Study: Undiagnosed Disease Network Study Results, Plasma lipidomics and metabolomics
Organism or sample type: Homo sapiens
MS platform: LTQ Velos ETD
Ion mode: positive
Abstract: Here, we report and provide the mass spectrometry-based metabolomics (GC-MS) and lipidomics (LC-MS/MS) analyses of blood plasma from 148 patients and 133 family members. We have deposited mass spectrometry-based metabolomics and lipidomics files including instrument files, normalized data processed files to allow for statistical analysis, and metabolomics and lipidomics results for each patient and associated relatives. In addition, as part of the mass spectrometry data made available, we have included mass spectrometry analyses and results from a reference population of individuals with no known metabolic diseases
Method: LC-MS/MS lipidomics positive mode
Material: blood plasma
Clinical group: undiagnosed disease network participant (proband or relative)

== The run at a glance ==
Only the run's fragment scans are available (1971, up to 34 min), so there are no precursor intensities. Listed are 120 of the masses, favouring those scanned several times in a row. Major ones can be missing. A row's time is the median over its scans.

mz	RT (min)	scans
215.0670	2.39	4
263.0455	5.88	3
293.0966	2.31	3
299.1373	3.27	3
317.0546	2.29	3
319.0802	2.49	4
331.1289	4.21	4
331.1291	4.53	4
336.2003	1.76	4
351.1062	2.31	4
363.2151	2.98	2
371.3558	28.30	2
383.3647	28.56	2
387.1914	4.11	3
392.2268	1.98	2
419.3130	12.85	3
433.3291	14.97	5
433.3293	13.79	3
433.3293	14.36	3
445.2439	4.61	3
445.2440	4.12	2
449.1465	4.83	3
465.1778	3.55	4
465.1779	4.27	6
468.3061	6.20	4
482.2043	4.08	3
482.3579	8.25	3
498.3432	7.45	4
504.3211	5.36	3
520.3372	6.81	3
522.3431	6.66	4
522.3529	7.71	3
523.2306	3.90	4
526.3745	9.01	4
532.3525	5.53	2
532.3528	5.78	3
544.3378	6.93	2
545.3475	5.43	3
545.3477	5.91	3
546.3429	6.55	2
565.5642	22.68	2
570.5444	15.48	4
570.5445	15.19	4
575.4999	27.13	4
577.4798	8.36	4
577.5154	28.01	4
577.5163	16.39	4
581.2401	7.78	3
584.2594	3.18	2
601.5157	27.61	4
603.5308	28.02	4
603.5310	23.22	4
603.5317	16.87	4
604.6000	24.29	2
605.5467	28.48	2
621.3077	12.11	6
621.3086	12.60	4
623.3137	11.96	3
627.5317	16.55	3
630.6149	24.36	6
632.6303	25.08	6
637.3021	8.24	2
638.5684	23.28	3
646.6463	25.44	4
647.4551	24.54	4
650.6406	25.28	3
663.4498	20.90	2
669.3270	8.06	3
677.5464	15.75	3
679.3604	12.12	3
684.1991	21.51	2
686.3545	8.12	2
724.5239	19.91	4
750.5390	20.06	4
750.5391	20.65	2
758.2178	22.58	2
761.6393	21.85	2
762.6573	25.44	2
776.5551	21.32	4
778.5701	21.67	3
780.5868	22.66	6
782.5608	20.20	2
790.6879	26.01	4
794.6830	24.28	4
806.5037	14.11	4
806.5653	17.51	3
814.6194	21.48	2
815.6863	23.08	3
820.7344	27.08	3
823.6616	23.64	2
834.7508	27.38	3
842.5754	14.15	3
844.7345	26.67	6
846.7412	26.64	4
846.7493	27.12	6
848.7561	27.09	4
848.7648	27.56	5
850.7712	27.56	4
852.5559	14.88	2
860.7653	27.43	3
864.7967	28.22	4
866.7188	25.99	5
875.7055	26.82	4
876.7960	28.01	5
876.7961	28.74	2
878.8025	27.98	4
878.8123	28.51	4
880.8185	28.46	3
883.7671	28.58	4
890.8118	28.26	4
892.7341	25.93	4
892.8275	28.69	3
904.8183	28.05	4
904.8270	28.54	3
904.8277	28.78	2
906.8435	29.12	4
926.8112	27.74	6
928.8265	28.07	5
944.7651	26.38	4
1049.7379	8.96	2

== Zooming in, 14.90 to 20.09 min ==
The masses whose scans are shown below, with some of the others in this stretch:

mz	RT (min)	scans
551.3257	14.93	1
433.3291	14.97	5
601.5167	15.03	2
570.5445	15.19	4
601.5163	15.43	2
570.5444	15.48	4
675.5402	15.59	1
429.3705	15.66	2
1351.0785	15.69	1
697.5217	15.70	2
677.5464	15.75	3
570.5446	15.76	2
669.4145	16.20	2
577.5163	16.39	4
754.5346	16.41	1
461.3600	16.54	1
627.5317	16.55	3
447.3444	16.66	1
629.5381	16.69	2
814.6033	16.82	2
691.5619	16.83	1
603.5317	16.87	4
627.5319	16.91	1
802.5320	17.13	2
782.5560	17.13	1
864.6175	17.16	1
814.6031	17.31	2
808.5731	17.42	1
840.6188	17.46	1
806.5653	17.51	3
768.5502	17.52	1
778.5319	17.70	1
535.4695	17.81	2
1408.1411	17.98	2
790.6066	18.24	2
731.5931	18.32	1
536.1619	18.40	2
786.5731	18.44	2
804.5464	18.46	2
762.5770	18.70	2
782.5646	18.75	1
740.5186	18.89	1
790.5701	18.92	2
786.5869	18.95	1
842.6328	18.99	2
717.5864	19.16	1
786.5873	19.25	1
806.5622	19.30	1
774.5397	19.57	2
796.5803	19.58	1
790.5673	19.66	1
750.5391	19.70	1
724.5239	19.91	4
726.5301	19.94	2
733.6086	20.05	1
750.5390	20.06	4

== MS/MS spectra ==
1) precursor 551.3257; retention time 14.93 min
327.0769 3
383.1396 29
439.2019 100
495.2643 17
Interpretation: Tentatively bis(2,4-ditert-butylphenyl) phenyl phosphate, CC(C)(C)c1ccc(OP(=O)(Oc2ccccc2)Oc2ccc(C(C)(C)C)cc2C(C)(C)C)c(C(C)(C)C)c1 (C34H47O4P, [M+H]+). Likely class: Organic phosphoric acids and derivatives.
Candidates for C34H47O4P [M+H]+, with the chance of each:
  bis(2,4-ditert-butylphenyl) phenyl phosphate, CC(C)(C)c1ccc(OP(=O)(Oc2ccccc2)Oc2ccc(C(C)(C)C)cc2C(C)(C)C)c(C(C)(C)C)c1 55%
  something else 45%
Fragment ions:
  383.1396 C22H24O4P+
  439.2019 C26H32O4P+
  495.2643 C30H40O4P+ (loss of C4H8)

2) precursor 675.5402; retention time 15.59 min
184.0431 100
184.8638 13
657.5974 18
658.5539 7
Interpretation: Tentatively the lipid SM 32:1;O2 (C37H75N2O6P, [M+H]+).

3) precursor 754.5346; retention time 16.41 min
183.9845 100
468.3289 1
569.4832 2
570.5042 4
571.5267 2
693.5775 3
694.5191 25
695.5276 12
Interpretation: Ion formula probably C42H77NO8P+. This ion alone may not settle the call. Some main peaks are unassigned, so the spectrum may be mixed.

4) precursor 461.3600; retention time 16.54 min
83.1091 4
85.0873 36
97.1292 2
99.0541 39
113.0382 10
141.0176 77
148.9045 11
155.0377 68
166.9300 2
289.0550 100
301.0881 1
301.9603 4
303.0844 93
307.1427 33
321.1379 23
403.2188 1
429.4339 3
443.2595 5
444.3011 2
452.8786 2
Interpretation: Ion formula probably C29H49O4+. A better scan would help confirm this. Some main peaks are unassigned, so the spectrum may be mixed.

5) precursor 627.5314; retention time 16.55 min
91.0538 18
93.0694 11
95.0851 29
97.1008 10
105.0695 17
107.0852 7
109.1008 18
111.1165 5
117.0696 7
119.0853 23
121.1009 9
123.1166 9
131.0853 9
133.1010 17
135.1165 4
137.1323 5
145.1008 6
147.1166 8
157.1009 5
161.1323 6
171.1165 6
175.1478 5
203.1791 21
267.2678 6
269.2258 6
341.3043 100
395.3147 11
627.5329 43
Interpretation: Ion formula probably C41H71O4+.
Fragment ions:
  91.0538 C7H7+
  93.0694 C7H9+
  95.0851 C7H11+
  97.1008 C7H13+
  105.0695 C8H9+
  107.0852 C8H11+
  109.1008 C8H13+
  111.1165 C8H15+
  117.0696 C9H9+
  119.0853 C9H11+
  121.1009 C9H13+
  123.1166 C9H15+
  131.0853 C10H11+
  133.1010 C10H13+
  135.1165 C10H15+
  137.1323 C10H17+
  145.1008 C11H13+
  147.1166 C11H15+
  157.1009 C12H13+
  161.1323 C12H17+
  171.1165 C13H15+
  175.1478 C13H19+
  203.1791 C15H23+
  267.2678 C18H35O+
  269.2258 C20H29+
  341.3043 C21H41O3+
  395.3147 C24H43O4+
  627.5329 precursor

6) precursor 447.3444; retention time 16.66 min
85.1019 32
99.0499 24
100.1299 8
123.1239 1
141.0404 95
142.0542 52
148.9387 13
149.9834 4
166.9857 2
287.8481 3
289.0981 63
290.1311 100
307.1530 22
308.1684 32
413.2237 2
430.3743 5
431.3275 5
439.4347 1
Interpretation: Ion formula probably C28H47O4+. A better scan would help confirm this. Some main peaks are unassigned, so the spectrum may be mixed.

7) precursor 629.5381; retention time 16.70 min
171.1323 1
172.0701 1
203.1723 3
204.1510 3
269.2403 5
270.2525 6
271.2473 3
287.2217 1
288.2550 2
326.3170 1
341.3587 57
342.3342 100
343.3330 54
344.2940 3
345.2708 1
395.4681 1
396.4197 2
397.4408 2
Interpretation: Ion formula probably C41H71O4+. What was isolated is the M+2 isotope of that ion.

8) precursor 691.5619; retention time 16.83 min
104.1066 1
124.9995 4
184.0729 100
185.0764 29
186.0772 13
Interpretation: Likely inorganic or metal-containing ion. A better scan would help confirm this.

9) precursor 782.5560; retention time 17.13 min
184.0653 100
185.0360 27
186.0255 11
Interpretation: Ion formula probably C44H79NO8P+. What was isolated is the M+2 isotope of that ion.

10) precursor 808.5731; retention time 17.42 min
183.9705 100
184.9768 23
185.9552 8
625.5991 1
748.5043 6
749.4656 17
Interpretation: Ion formula probably C46H81NO8P+. What was isolated is the M+2 isotope of that ion.

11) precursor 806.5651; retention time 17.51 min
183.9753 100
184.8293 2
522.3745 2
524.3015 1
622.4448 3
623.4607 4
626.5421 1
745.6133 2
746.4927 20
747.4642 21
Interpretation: Ion formula probably C46H81NO8P+. A better scan would help confirm this.

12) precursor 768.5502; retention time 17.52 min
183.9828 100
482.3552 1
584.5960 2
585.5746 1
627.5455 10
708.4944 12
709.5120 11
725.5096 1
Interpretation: Ion formula probably C43H79NO8P+. A better scan would help confirm this. Some main peaks are unassigned, so the spectrum may be mixed.

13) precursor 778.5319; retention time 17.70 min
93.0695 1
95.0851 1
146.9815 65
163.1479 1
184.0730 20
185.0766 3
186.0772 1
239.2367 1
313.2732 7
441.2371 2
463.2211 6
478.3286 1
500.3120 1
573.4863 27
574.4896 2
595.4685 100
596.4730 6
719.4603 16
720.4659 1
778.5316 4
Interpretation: Ion formula probably C42H78NNaO8P+. Likely class: Glycerophospholipids.
Fragment ions:
  146.9815 C2H5NaO4P+
  313.2732 C19H37O3+
  463.2211 C23H37NaO6P+
  573.4863 C37H65O4+
  719.4603 C39H69NaO8P+ (loss of C3H9N)
  778.5316 precursor

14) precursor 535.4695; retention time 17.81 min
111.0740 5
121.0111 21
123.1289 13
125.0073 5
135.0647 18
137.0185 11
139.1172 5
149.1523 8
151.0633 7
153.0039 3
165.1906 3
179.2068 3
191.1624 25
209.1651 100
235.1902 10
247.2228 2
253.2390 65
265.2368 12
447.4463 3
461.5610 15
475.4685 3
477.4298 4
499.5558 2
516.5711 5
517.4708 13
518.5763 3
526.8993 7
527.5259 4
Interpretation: The ion is C34H63O4+. A better scan would help confirm this.

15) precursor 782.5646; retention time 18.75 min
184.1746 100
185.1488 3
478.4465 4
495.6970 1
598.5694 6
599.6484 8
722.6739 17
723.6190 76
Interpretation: Ion formula probably C44H81NO8P+. Some main peaks are unassigned, so the spectrum may be mixed.

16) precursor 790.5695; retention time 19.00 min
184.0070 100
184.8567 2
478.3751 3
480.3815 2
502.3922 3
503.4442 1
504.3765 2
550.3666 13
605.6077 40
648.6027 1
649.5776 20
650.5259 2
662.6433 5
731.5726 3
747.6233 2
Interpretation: Tentatively the lipid PC O-38:7 (C46H80NO7P, [M+H]+). A better scan would help confirm this.
Fragment ions:
  649.5776 C44H75NO2+•

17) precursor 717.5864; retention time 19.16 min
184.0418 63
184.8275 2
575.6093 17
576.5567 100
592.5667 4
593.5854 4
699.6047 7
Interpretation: Probably PE-Cer 38:1;O2, C40H81N2O6P, as [M+H]+.

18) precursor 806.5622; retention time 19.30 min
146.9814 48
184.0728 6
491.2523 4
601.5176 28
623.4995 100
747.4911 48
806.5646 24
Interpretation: Ion formula probably C44H82NNaO8P+. Likely class: Glycerophospholipids. A better scan would help confirm this.
Fragment ions:
  146.9814 C2H5NaO4P+
  601.5176 C39H69O4+
  747.4911 C41H73NaO8P+ (loss of C3H9N)
  806.5646 precursor

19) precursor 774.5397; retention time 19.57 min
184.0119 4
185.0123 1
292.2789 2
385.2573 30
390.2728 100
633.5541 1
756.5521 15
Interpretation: Ion formula probably C45H77NO7P+.

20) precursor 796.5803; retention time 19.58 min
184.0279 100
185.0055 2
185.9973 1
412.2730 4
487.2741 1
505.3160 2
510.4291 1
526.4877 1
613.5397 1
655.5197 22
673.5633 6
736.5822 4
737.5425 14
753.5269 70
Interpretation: C45H83NO8P+; most likely C45H82NO8P as [M+H]+. No structure assigned. Likely class: Glycerophospholipids. A better scan would help confirm this.
Fragment ions:
  184.0279 C8H9O3P+•
  655.5197 C42H72O3P+
  753.5269 C42H76NO8P+•

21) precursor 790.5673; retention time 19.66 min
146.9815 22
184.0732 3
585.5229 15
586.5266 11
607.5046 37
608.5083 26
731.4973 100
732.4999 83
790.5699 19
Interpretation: C44H82NNaO7P+; most likely C44H82NO7P as [M+Na]+. No structure assigned.
Fragment ions:
  146.9815 C2H5NaO4P+
  585.5229 C39H69O3+
  731.4973 C41H73NaO7P+ (loss of C3H9N)
  790.5699 precursor

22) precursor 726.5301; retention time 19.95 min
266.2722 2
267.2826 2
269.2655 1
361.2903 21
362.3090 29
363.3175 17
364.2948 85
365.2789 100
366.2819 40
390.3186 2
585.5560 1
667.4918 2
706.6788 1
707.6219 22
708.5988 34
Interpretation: Ion formula probably C41H75NO7P+. What was isolated is the M+2 isotope of that ion.

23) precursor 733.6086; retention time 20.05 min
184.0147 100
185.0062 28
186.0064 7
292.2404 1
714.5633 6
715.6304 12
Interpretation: Ion formula probably C41H84N2O6P+. What was isolated is the M+2 isotope of that ion.

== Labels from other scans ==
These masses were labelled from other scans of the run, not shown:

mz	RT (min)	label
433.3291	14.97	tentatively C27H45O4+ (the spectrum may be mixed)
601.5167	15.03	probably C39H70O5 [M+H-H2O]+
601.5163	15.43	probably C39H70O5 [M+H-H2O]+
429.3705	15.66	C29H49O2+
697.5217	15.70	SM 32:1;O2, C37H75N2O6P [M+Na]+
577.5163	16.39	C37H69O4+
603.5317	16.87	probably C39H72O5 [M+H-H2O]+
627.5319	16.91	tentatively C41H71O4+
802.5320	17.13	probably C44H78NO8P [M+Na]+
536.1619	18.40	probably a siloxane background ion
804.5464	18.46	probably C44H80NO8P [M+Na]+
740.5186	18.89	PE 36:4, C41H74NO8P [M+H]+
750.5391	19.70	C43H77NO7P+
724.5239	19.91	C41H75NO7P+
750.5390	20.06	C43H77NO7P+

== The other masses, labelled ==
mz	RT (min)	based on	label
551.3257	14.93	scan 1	tentatively bis(2,4-ditert-butylphenyl) phenyl phosphate, C34H47O4P [M+H]+, usually a lab contaminant
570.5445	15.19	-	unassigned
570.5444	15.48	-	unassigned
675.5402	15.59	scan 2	tentatively SM 32:1;O2, C37H75N2O6P [M+H]+
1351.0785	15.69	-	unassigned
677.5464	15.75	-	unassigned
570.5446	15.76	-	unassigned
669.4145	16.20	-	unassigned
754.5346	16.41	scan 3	tentatively C42H77NO8P+ (the spectrum may be mixed)
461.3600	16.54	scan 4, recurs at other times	tentatively C29H49O4+ (the spectrum may be mixed) (perhaps background, or a peak's tail)
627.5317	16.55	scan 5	tentatively C41H71O4+
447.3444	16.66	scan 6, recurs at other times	tentatively C28H47O4+ (the spectrum may be mixed) (perhaps background, or a peak's tail)
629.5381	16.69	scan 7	perhaps an isotope peak of C41H71O4+
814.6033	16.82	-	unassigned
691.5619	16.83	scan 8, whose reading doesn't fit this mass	unassigned
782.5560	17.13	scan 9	perhaps an isotope peak of C44H79NO8P+
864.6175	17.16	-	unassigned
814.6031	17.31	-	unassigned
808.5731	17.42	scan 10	perhaps an isotope peak of C46H81NO8P+
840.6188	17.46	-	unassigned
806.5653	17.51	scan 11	tentatively C46H81NO8P+
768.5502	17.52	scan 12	tentatively C43H79NO8P+ (the spectrum may be mixed)
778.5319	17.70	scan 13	tentatively C42H78NNaO8P+
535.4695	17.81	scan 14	probably C34H63O4+
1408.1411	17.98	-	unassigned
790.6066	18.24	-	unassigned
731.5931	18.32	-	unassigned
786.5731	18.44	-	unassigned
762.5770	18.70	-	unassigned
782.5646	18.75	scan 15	tentatively C44H81NO8P+ (the spectrum may be mixed)
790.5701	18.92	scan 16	tentatively PC O-38:7, C46H80NO7P [M+H]+
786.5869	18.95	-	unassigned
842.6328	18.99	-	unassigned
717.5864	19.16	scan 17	likely PE-Cer 38:1;O2, C40H81N2O6P [M+H]+
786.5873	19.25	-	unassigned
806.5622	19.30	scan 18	tentatively C44H82NNaO8P+
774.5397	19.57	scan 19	tentatively C45H77NO7P+
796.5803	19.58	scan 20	probably C45H82NO8P [M+H]+
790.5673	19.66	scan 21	probably C44H82NO7P [M+Na]+
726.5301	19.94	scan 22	perhaps an isotope peak of C41H75NO7P+
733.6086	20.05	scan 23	perhaps an isotope peak of C41H84N2O6P+